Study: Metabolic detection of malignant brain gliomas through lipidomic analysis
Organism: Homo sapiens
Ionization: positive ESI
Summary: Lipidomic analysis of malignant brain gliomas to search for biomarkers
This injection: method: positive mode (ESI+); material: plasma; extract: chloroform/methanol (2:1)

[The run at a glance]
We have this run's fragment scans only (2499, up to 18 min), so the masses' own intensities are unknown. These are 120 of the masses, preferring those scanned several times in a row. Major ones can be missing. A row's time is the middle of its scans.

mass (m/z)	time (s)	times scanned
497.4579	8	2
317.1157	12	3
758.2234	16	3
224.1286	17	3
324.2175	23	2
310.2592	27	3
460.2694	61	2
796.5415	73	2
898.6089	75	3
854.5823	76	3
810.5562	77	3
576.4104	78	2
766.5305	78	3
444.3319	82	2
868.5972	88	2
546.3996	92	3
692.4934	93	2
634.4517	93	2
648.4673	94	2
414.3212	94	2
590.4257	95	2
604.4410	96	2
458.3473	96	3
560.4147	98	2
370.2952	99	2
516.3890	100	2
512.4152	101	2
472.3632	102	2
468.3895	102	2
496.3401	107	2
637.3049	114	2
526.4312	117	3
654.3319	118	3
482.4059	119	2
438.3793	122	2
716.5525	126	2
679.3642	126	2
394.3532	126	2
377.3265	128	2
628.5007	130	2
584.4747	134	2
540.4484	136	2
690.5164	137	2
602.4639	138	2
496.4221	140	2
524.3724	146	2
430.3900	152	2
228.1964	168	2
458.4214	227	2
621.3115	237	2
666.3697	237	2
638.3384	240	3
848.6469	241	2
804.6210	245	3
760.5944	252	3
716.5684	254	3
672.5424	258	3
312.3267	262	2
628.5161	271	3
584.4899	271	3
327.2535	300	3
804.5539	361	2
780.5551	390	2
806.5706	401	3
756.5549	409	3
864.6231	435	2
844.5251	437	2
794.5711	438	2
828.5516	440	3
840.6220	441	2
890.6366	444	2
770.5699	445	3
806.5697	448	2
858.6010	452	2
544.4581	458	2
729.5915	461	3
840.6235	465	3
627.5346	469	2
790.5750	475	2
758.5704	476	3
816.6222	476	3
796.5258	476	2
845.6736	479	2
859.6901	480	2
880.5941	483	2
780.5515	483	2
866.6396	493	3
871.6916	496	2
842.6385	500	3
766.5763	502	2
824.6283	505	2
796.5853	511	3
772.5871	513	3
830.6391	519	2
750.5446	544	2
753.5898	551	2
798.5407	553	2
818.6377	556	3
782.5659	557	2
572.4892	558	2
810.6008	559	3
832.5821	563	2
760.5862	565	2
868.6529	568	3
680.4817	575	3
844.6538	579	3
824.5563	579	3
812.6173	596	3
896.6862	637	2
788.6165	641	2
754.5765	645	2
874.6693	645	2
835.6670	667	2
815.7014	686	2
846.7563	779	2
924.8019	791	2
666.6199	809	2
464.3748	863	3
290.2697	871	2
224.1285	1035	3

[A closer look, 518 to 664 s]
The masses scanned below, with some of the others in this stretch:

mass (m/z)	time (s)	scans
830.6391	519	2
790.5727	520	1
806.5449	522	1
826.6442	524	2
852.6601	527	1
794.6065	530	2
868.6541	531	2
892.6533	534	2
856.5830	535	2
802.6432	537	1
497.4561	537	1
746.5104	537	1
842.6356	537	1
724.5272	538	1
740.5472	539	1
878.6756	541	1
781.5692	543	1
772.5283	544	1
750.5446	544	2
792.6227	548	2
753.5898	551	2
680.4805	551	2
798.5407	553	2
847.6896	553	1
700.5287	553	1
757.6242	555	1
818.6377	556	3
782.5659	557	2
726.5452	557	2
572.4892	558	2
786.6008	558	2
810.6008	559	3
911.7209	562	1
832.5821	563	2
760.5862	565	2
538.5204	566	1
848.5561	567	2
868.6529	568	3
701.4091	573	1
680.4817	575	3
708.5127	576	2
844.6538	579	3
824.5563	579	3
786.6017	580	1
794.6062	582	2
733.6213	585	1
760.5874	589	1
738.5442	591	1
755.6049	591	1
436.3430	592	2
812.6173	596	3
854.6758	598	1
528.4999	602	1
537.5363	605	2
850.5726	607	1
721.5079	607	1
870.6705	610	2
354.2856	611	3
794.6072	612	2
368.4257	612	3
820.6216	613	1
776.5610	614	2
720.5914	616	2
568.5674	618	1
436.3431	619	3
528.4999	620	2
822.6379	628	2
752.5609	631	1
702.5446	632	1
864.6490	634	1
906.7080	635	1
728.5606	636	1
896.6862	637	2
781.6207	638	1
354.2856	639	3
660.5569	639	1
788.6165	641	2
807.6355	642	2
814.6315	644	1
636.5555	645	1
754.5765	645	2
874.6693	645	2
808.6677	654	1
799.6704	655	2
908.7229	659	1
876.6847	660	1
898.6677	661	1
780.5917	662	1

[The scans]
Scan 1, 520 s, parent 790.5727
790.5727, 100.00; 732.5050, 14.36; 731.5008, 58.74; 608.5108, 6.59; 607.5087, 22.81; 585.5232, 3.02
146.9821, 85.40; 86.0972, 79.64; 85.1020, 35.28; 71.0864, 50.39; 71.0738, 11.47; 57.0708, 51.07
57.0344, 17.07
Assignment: Tentatively the lipid PC O-36:4 (C44H82NO7P, [M+Na]+).
Fragment ions:
  57.0344 C3H5O+
  57.0708 C4H9+
  71.0864 C5H11+
  85.1020 C6H13+
  86.0972 C5H12N+
  146.9821 C2H5NaO4P+
  731.5008 C41H73NaO7P+
  790.5727 C44H82NNaO7P+ precursor

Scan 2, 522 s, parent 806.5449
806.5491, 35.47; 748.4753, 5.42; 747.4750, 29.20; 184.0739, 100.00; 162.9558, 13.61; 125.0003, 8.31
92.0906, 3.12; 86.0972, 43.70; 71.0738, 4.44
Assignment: Elutes with scan 1, and the two masses fit one molecule, C44H82NO7P, as [M+Na]+ there and [M+K]+ here. Going by this scan only: Precursor loses C3H9N to 747.4750. Fragments with one fitting formula: 86.0972 C5H12N+.

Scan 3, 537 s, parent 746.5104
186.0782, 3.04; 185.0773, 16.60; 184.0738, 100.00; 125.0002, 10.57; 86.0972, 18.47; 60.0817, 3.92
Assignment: Ion formula C41H74NNaO7P+; adduct and structure open. Class: Glycerophospholipids. Another ion of the same compound would help confirm this.
Fragment ions:
  86.0972 C5H12N+

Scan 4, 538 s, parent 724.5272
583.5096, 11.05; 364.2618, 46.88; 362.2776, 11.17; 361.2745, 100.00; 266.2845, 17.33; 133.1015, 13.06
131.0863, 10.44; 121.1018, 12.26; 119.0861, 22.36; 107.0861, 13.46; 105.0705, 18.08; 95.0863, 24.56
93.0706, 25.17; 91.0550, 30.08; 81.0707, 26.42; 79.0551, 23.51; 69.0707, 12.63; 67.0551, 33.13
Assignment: [M+H]+ of PE O-36:5, C41H74NO7P.
Fragment ions:
  67.0551 C5H7+
  69.0707 C5H9+
  79.0551 C6H7+
  81.0707 C6H9+
  91.0550 C7H7+
  93.0706 C7H9+
  95.0863 C7H11+
  105.0705 C8H9+
  107.0861 C8H11+
  119.0861 C9H11+
  121.1018 C9H13+
  131.0863 C10H11+
  133.1015 C10H13+
  266.2845 C18H36N+
  361.2745 C23H37O3+
  364.2618 C18H39NO4P+
  583.5096 C39H67O3+

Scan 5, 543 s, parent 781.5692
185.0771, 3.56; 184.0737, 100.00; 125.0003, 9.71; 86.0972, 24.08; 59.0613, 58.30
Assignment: Fragments with one fitting formula: 86.0972 C5H12N+, 59.0613 C2H7N2+.

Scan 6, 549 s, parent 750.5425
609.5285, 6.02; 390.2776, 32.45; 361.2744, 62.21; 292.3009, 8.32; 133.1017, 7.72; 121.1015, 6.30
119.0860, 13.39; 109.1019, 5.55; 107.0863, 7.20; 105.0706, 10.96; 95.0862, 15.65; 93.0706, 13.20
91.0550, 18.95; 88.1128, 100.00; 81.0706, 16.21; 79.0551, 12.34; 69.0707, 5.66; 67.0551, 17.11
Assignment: [M+H]+ of PE O-38:6, C43H76NO7P.
Fragment ions:
  67.0551 C5H7+
  69.0707 C5H9+
  79.0551 C6H7+
  81.0706 C6H9+
  88.1128 C5H14N+
  91.0550 C7H7+
  93.0706 C7H9+
  95.0862 C7H11+
  105.0706 C8H9+
  107.0863 C8H11+
  109.1019 C8H13+
  119.0860 C9H11+
  121.1015 C9H13+
  133.1017 C10H13+
  292.3009 C20H38N+
  361.2744 C23H37O3+
  390.2776 C20H41NO4P+
  609.5285 C41H69O3+

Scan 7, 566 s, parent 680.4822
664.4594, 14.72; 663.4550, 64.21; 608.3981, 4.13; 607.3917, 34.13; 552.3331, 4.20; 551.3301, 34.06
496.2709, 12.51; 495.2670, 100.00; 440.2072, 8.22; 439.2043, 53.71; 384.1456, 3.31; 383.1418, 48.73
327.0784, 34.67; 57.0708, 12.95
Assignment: [M+NH4]+ of C42H63O4P, probably Tris(2,4-di-tert-butylphenyl)phosphate, CC(C)(C)c1ccc(OP(=O)(Oc2ccc(C(C)(C)C)cc2C(C)(C)C)Oc2ccc(C(C)(C)C)cc2C(C)(C)C)c(C(C)(C)C)c1. Class: Organic phosphoric acids and derivatives.
Chance of each structure for C42H63O4P [M+NH4]+:
  Tris(2,4-di-tert-butylphenyl)phosphate, CC(C)(C)c1ccc(OP(=O)(Oc2ccc(C(C)(C)C)cc2C(C)(C)C)Oc2ccc(C(C)(C)C)cc2C(C)(C)C)c(C(C)(C)C)c1, p=86%
  not listed, p=14%
Fragment ions:
  57.0708 C4H9+ (*C(C)(C)C)
  327.0784 C18H16O4P+
  383.1418 C22H24O4P+
  439.2043 C26H32O4P+
  495.2670 C30H40O4P+
  551.3301 C34H48O4P+
  607.3917 C38H56O4P+
  663.4550 C42H64O4P+

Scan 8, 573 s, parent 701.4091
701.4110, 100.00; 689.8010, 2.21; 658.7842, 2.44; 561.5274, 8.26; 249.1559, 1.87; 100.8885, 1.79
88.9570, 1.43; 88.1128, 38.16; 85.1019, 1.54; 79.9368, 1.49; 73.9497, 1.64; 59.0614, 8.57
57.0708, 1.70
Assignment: Appears at about the same time as scan 7, and together they fit one molecule, C42H63O4P, as [M+NH4]+ there and [M+K]+ here. From this scan alone: Fragments with one fitting formula: 88.1128 C5H14N+, 59.0614 C2H7N2+.

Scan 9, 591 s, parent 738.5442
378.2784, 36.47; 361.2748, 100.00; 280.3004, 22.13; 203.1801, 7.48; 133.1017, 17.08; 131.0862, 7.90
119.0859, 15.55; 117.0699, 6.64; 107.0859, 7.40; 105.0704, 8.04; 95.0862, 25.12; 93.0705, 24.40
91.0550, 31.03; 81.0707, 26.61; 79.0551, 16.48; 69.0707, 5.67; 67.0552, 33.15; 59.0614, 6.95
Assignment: Ion formula C42H77NO7P+; adduct and structure open. Class: Glycerophospholipids.
Fragment ions:
  67.0552 C5H7+
  69.0707 C5H9+
  79.0551 C6H7+
  81.0707 C6H9+
  91.0550 C7H7+
  93.0705 C7H9+
  95.0862 C7H11+
  105.0704 C8H9+
  107.0859 C8H11+
  117.0699 C9H9+
  119.0859 C9H11+
  131.0862 C10H11+
  133.1017 C10H13+
  203.1801 C15H23+
  280.3004 C19H38N+
  361.2748 C23H37O3+
  378.2784 C19H41NO4P+

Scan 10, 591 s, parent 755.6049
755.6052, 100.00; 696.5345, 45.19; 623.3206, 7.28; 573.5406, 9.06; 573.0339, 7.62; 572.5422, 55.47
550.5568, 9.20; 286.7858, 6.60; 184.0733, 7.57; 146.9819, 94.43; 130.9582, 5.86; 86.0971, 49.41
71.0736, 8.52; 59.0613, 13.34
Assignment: C41H85N2NaO6P+; most likely C41H85N2O6P as [M+Na]+. No structure assigned. Class: Sphingolipids.
Fragment ions:
  59.0613 C2H7N2+
  86.0971 C5H12N+
  146.9819 C2H5NaO4P+
  550.5568 C36H72NO2+
  696.5345 C38H76NNaO6P+
  755.6052 C41H85N2NaO6P+ precursor

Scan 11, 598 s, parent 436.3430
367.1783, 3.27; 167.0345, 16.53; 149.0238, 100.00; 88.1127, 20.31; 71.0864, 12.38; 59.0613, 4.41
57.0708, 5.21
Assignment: Ion formula C26H46NO4+; adduct and structure open. Class: Benzene and substituted derivatives.
Fragment ions:
  57.0708 C4H9+
  71.0864 C5H11+
  149.0238 C8H5O3+
  167.0345 C8H7O4+

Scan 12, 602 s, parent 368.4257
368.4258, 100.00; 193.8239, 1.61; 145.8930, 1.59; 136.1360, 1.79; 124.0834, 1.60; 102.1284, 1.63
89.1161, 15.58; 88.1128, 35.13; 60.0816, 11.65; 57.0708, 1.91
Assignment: Ion formula C25H54N+; adduct and structure open. Class: Organonitrogen compounds.
Chance of each structure for C25H54N [M]+:
  docosyl(trimethyl)azanium, CCCCCCCCCCCCCCCCCCCCCC[N+](C)(C)C, p=14%
  diethyl-icosyl-methylazanium, CCCCCCCCCCCCCCCCCCCC[N+](C)(CC)CC, p=5%
  not listed, p=81%
Fragment ions:
  57.0708 C4H9+
  60.0816 C3H10N+
  88.1128 C5H14N+
  102.1284 C6H16N+
  368.4258 C25H54N+ precursor

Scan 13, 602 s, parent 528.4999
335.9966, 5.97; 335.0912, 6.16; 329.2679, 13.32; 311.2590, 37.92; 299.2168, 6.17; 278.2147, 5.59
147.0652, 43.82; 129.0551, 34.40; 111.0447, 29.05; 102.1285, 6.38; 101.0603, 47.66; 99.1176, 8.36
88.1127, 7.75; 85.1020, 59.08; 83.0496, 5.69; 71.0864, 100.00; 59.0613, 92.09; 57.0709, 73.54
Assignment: C32H66NO4+; most likely C32H62O4 as [M+NH4]+. No structure assigned. Class: Fatty Acyls.
Chance of each structure for C32H62O4 [M+NH4]+:
  bis(11-methyldodecyl) hexanedioate, CC(C)CCCCCCCCCCOC(=O)CCCCC(=O)OCCCCCCCCCCC(C)C, p=16%
  ditridecyl hexanedioate, CCCCCCCCCCCCCOC(=O)CCCCC(=O)OCCCCCCCCCCCCC, p=12%
  not listed, p=72%
Fragment ions:
  57.0709 C4H9+
  71.0864 C5H11+
  83.0496 C5H7O+
  85.1020 C6H13+
  99.1176 C7H15+
  101.0603 C5H9O2+
  111.0447 C6H7O2+
  129.0551 C6H9O3+
  147.0652 C6H11O4+

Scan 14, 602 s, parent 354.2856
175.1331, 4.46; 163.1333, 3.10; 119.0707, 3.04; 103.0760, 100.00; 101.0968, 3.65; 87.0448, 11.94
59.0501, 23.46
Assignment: C17H40NO6+; most likely C17H36O6 as [M+NH4]+. No structure assigned. Class: Organooxygen compounds.
Chance of each structure for C17H36O6 [M+NH4]+:
  CCCCOCCOCCOCOCCOCCOCCCC, p=42%
  not listed, p=58%
Fragment ions:
  59.0501 C3H7O+
  87.0448 C4H7O2+
  103.0760 C5H11O2+
  175.1331 C9H19O3+

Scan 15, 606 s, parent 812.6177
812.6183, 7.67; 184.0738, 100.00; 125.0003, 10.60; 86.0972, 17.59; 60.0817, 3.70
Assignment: phosphatidylcholine; PC 38:3; C46H86NO8P; [M+H]+.
Fragment ions:
  86.0972 C5H12N+
  125.0003 C2H6O4P+
  184.0738 C5H15NO4P+
  812.6183 C46H87NO8P+ precursor

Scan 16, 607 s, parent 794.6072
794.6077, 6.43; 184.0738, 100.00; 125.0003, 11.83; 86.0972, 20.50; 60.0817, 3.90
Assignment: ether phosphatidylcholine; PC O-38:5; C46H84NO7P; [M+H]+.
Fragment ions:
  86.0972 C5H12N+
  125.0003 C2H6O4P+
  184.0738 C5H15NO4P+
  794.6077 C46H85NO7P+ precursor

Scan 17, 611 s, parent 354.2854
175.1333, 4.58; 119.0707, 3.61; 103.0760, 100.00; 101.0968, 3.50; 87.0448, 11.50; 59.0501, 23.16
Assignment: C17H40NO6+; most likely C17H36O6 as [M+NH4]+. No structure assigned. Class: Organooxygen compounds.
Chance of each structure for C17H36O6 [M+NH4]+:
  CCCCOCCOCCOCOCCOCCOCCCC, p=42%
  not listed, p=58%
Fragment ions:
  59.0501 C3H7O+
  87.0448 C4H7O2+
  103.0760 C5H11O2+
  175.1333 C9H19O3+

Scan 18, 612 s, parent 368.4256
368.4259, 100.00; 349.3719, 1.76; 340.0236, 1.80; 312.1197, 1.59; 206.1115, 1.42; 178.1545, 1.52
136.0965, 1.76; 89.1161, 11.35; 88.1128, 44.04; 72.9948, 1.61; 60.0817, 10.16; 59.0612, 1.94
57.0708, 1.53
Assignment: Ion formula C25H54N+; adduct and structure open. Class: Organonitrogen compounds.
Chance of each structure for C25H54N [M]+:
  docosyl(trimethyl)azanium, CCCCCCCCCCCCCCCCCCCCCC[N+](C)(C)C, p=14%
  diethyl-icosyl-methylazanium, CCCCCCCCCCCCCCCCCCCC[N+](C)(CC)CC, p=5%
  not listed, p=81%
Fragment ions:
  60.0817 C3H10N+
  88.1128 C5H14N+
  368.4259 C25H54N+ precursor

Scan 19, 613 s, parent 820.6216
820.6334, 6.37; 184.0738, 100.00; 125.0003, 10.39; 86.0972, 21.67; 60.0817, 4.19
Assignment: ether phosphatidylcholine; PC O-40:6; C48H86NO7P; [M+H]+.
Fragment ions:
  60.0817 C3H10N+
  86.0972 C5H12N+
  125.0003 C2H6O4P+
  184.0738 C5H15NO4P+
  820.6334 C48H87NO7P+ precursor

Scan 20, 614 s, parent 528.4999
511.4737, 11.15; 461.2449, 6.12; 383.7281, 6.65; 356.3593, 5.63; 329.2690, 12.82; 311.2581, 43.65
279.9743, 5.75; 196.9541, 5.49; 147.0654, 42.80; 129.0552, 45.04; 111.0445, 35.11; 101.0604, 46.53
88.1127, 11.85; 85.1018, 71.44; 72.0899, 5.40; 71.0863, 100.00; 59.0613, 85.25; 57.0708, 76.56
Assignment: C32H66NO4+; most likely C32H62O4 as [M+NH4]+. No structure assigned. Class: Fatty Acyls.
Chance of each structure for C32H62O4 [M+NH4]+:
  bis(11-methyldodecyl) hexanedioate, CC(C)CCCCCCCCCCOC(=O)CCCCC(=O)OCCCCCCCCCCC(C)C, p=16%
  ditridecyl hexanedioate, CCCCCCCCCCCCCOC(=O)CCCCC(=O)OCCCCCCCCCCCCC, p=12%
  not listed, p=72%
Fragment ions:
  57.0708 C4H9+
  71.0863 C5H11+
  85.1018 C6H13+
  101.0604 C5H9O2+
  111.0445 C6H7O2+
  129.0552 C6H9O3+
  147.0654 C6H11O4+
  329.2690 C19H37O4+
  511.4737 C32H63O4+

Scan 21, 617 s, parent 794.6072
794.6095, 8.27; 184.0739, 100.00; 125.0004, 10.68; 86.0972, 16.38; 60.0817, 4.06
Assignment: [M+H]+ of PC O-38:5, C46H84NO7P (rule-based lipid annotation).
Fragment ions:
  60.0817 C3H10N+
  86.0972 C5H12N+
  125.0004 C2H6O4P+
  184.0739 C5H15NO4P+
  794.6095 C46H85NO7P+ precursor

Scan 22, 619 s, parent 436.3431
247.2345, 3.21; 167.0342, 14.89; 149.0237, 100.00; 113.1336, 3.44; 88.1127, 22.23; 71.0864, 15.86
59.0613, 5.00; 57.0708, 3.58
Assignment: Ion formula C26H46NO4+; adduct and structure open. Class: Benzene and substituted derivatives.
Fragment ions:
  71.0864 C5H11+
  149.0237 C8H5O3+
  167.0342 C8H7O4+

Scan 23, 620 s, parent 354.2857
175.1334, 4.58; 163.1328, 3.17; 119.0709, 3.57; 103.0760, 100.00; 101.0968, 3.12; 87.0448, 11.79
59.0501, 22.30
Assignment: C17H40NO6+; most likely C17H36O6 as [M+NH4]+. No structure assigned. Class: Organooxygen compounds.
Chance of each structure for C17H36O6 [M+NH4]+:
  CCCCOCCOCCOCOCCOCCOCCCC, p=42%
  not listed, p=58%
Fragment ions:
  59.0501 C3H7O+
  87.0448 C4H7O2+
  103.0760 C5H11O2+
  175.1334 C9H19O3+

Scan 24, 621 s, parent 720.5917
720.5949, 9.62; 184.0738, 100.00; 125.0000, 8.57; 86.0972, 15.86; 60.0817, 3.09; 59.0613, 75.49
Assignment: Lipid: PC O-32:0 (C40H82NO7P, [M+H]+). Sum composition; the individual chains are not resolved.
Fragment ions:
  86.0972 C5H12N+
  125.0000 C2H6O4P+
  184.0738 C5H15NO4P+
  720.5949 C40H83NO7P+ precursor

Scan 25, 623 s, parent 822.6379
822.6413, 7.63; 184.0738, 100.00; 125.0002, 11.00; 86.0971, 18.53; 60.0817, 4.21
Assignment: Lipid: PC O-40:5 (C48H88NO7P, [M+H]+).
Fragment ions:
  60.0817 C3H10N+
  86.0971 C5H12N+
  125.0002 C2H6O4P+
  184.0738 C5H15NO4P+
  822.6413 C48H89NO7P+ precursor

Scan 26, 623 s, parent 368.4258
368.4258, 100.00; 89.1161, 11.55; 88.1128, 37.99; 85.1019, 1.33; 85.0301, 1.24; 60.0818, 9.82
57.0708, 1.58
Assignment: Ion formula C25H54N+; adduct and structure open. Class: Organonitrogen compounds.
Chance of each structure for C25H54N [M]+:
  docosyl(trimethyl)azanium, CCCCCCCCCCCCCCCCCCCCCC[N+](C)(C)C, p=14%
  diethyl-icosyl-methylazanium, CCCCCCCCCCCCCCCCCCCC[N+](C)(CC)CC, p=5%
  not listed, p=81%
Fragment ions:
  57.0708 C4H9+
  60.0818 C3H10N+
  88.1128 C5H14N+
  368.4258 C25H54N+ precursor

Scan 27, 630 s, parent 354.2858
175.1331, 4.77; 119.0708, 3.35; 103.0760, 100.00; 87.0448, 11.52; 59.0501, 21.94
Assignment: C17H40NO6+; most likely C17H36O6 as [M+NH4]+. No structure assigned. Class: Organooxygen compounds.
Chance of each structure for C17H36O6 [M+NH4]+:
  CCCCOCCOCCOCOCCOCCOCCCC, p=42%
  not listed, p=58%
Fragment ions:
  59.0501 C3H7O+
  87.0448 C4H7O2+
  103.0760 C5H11O2+
  175.1331 C9H19O3+

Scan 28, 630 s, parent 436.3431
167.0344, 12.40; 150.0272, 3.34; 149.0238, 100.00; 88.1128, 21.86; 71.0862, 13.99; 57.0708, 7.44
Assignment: Ion formula C26H46NO4+; adduct and structure open. Class: Benzene and substituted derivatives.
Fragment ions:
  57.0708 C4H9+
  71.0862 C5H11+
  149.0238 C8H5O3+
  167.0344 C8H7O4+

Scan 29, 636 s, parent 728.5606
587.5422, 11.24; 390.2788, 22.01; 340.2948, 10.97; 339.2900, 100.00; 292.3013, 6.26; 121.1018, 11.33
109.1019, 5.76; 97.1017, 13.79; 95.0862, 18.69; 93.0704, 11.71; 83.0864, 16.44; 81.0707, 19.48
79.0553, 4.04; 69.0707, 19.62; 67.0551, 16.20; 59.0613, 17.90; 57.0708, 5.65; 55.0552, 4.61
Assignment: C41H79NO7P+; most likely C41H78NO7P as [M+H]+. No structure assigned. Class: Glycerophospholipids.
Fragment ions:
  55.0552 C4H7+
  57.0708 C4H9+
  67.0551 C5H7+
  69.0707 C5H9+
  79.0553 C6H7+
  81.0707 C6H9+
  83.0864 C6H11+
  93.0704 C7H9+
  95.0862 C7H11+
  97.1017 C7H13+
  109.1019 C8H13+
  121.1018 C9H13+
  292.3013 C20H38N+
  339.2900 C21H39O3+
  390.2788 C20H41NO4P+
  587.5422 C39H71O3+

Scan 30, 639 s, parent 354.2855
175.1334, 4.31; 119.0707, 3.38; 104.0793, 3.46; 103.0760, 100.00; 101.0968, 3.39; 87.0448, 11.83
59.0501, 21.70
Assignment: C17H40NO6+; most likely C17H36O6 as [M+NH4]+. No structure assigned. Class: Organooxygen compounds.
Chance of each structure for C17H36O6 [M+NH4]+:
  CCCCOCCOCCOCOCCOCCOCCCC, p=42%
  not listed, p=58%
Fragment ions:
  59.0501 C3H7O+
  87.0448 C4H7O2+
  103.0760 C5H11O2+
  175.1334 C9H19O3+

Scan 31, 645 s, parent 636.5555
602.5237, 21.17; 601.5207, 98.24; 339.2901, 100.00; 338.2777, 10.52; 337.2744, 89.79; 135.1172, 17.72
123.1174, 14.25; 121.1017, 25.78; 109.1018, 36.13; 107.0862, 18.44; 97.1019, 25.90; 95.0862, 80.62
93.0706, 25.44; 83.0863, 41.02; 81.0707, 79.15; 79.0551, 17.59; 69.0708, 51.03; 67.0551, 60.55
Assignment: The fragments point to diacylglycerol: DG 18:1_18:2, C39H70O5, [M+NH4]+. Chain lengths come from the fragments; sn-positions and double-bond positions are open.
Fragment ions:
  67.0551 C5H7+
  69.0708 C5H9+
  79.0551 C6H7+
  81.0707 C6H9+
  83.0863 C6H11+
  93.0706 C7H9+
  95.0862 C7H11+
  97.1019 C7H13+
  107.0862 C8H11+
  109.1018 C8H13+
  121.1017 C9H13+
  123.1174 C9H15+
  135.1172 C10H15+
  337.2744 C21H37O3+
  339.2901 C21H39O3+
  601.5207 C39H69O4+

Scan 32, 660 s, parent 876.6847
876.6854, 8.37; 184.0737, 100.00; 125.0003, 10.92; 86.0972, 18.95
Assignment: Level 3: PC O-44:6 | C52H94NO7P | [M+H]+.
Fragment ions:
  86.0972 C5H12N+
  125.0003 C2H6O4P+
  184.0737 C5H15NO4P+
  876.6854 C52H95NO7P+ precursor

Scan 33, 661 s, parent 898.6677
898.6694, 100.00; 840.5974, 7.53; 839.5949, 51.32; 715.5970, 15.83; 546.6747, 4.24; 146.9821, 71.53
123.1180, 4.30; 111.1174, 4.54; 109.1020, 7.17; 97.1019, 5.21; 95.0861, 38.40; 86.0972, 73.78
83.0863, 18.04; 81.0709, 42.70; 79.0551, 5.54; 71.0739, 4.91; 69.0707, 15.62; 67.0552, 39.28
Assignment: Appears at about the same time as scan 32, and together they fit one molecule, C52H94NO7P, as [M+H]+ there and [M+Na]+ here. [M+Na]+ of PC O-44:6, C52H94NO7P. Another ion of the same compound would help confirm this.
Fragment ions:
  67.0552 C5H7+
  69.0707 C5H9+
  79.0551 C6H7+
  81.0709 C6H9+
  83.0863 C6H11+
  86.0972 C5H12N+
  95.0861 C7H11+
  97.1019 C7H13+
  109.1020 C8H13+
  111.1174 C8H15+
  123.1180 C9H15+
  146.9821 C2H5NaO4P+
  839.5949 C49H85NaO7P+
  898.6694 C52H94NNaO7P+ precursor

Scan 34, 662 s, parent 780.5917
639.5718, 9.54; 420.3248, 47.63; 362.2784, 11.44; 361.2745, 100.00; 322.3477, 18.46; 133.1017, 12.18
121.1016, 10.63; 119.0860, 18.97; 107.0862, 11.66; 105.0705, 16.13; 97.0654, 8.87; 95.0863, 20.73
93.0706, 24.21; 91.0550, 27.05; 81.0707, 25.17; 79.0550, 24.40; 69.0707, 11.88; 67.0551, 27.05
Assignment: C45H83NO7P+; most likely C45H82NO7P as [M+H]+. No structure assigned. Class: Glycerophospholipids.
Fragment ions:
  67.0551 C5H7+
  69.0707 C5H9+
  79.0550 C6H7+
  81.0707 C6H9+
  91.0550 C7H7+
  93.0706 C7H9+
  95.0863 C7H11+
  97.0654 C6H9O+
  105.0705 C8H9+
  107.0862 C8H11+
  119.0860 C9H11+
  121.1016 C9H13+
  133.1017 C10H13+
  322.3477 C22H44N+
  361.2745 C23H37O3+
  420.3248 C22H47NO4P+
  639.5718 C43H75O3+

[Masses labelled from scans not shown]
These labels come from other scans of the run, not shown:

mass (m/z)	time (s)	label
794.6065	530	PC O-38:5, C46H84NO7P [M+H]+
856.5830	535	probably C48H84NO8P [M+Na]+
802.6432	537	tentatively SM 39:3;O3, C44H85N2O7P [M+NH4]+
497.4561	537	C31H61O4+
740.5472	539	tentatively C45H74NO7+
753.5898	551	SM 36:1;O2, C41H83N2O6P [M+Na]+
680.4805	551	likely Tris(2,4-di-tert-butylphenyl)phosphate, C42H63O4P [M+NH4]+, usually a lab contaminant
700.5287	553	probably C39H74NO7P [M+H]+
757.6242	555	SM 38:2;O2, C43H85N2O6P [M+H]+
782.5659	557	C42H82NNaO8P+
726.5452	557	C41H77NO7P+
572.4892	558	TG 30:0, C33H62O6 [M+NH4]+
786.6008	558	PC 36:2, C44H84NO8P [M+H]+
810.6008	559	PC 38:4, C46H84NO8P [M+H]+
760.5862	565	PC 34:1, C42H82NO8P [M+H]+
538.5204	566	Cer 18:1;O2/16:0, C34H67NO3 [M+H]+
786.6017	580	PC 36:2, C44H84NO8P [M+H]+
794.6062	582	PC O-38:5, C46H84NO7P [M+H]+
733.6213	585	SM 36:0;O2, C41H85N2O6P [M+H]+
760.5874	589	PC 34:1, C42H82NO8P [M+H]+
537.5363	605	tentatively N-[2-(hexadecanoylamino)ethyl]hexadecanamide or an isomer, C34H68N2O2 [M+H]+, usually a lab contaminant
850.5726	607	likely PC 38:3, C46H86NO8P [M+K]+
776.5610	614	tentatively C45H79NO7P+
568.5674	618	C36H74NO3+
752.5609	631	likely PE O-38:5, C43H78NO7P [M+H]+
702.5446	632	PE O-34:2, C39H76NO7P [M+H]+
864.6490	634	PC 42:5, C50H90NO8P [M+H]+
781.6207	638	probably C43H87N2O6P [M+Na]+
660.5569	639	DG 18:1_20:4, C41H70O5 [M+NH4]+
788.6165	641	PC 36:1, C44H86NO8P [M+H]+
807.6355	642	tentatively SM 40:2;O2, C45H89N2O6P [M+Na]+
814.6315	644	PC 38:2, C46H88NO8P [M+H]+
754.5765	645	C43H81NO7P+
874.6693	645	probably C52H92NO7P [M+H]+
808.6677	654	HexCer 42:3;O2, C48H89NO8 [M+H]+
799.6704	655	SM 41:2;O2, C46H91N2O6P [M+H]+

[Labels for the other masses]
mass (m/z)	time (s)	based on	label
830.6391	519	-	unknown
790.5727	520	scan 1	tentatively PC O-36:4, C44H82NO7P [M+Na]+
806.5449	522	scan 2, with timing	probably [M+K]+ of the molecule that gives 790.5727 (tentatively PC O-36:4)
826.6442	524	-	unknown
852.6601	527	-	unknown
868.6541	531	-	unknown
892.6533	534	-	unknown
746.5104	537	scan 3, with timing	probably [M+Na]+ of the molecule that gives 724.5272 (PE O-36:5)
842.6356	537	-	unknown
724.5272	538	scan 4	PE O-36:5, C41H74NO7P [M+H]+
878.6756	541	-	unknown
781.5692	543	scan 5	unknown
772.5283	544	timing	probably [M+Na]+ of the molecule that gives 750.5446 (PE O-38:6)
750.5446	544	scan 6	PE O-38:6, C43H76NO7P [M+H]+
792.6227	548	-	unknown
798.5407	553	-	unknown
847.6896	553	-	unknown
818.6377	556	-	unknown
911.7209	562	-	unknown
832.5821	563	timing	probably [M+Na]+ of the molecule that gives 810.6008 (PC 38:4)
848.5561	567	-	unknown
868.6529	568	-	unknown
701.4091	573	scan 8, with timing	probably [M+K]+ of the molecule that gives 680.4817 (likely Tris(2,4-di-tert-butylphenyl)phosphate), usually a lab contaminant
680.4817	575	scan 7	likely Tris(2,4-di-tert-butylphenyl)phosphate, C42H63O4P [M+NH4]+, usually a lab contaminant
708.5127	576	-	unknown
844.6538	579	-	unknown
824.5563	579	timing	probably [M+K]+ of the molecule that gives 786.6017 (PC 36:2)
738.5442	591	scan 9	C42H77NO7P+
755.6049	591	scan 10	probably C41H85N2O6P [M+Na]+
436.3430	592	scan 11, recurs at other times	C26H46NO4+ (perhaps background, or a peak's tail)
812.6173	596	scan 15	PC 38:3, C46H86NO8P [M+H]+
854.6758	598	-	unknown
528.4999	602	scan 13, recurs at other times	probably C32H62O4 [M+NH4]+ (perhaps background, or a peak's tail)
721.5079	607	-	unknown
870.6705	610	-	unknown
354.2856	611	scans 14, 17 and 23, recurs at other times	probably C17H36O6 [M+NH4]+ (perhaps background, or a peak's tail)
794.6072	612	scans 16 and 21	PC O-38:5, C46H84NO7P [M+H]+
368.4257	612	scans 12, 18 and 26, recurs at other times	C25H54N+ (perhaps background, or a peak's tail)
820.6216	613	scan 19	PC O-40:6, C48H86NO7P [M+H]+
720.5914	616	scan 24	PC O-32:0, C40H82NO7P [M+H]+
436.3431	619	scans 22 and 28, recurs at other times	C26H46NO4+ (perhaps background, or a peak's tail)
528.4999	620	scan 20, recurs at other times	probably C32H62O4 [M+NH4]+ (perhaps background, or a peak's tail)
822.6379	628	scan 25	PC O-40:5, C48H88NO7P [M+H]+
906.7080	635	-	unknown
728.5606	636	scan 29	probably C41H78NO7P [M+H]+
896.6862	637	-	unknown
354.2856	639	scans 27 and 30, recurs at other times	probably C17H36O6 [M+NH4]+ (perhaps background, or a peak's tail)
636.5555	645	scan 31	DG 18:1_18:2, C39H70O5 [M+NH4]+
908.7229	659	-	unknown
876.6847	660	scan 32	PC O-44:6, C52H94NO7P [M+H]+
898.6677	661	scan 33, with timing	probably [M+Na]+ of the molecule that gives 876.6847 (PC O-44:6)
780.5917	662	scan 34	probably C45H82NO7P [M+H]+

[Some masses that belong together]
- At 520 s, 2 masses probably come from one molecule, tentatively PC O-36:4 (C44H82NO7P): 790.5727 [M+Na]+ and 806.5449 [M+K]+.
- At 538 s, 2 masses probably come from one molecule, PE O-36:5 (C41H74NO7P): 724.5272 [M+H]+ and 746.5104 [M+Na]+.
- At 544 s, 2 masses probably come from one molecule, PE O-38:6 (C43H76NO7P): 750.5446 [M+H]+ and 772.5283 [M+Na]+.
- At 559 s, 2 masses probably come from one molecule, PC 38:4 (C46H84NO8P): 810.6008 [M+H]+ and 832.5821 [M+Na]+.
- At 575 s, 2 masses probably come from one molecule, likely Tris(2,4-di-tert-butylphenyl)phosphate (C42H63O4P), usually a lab contaminant: 680.4817 [M+NH4]+ and 701.4091 [M+K]+.
- At 580 s, 2 masses probably come from one molecule, PC 36:2 (C44H84NO8P): 786.6017 [M+H]+ and 824.5563 [M+K]+.
- At 660 s, 2 masses probably come from one molecule, PC O-44:6 (C52H94NO7P): 876.6847 [M+H]+ and 898.6677 [M+Na]+.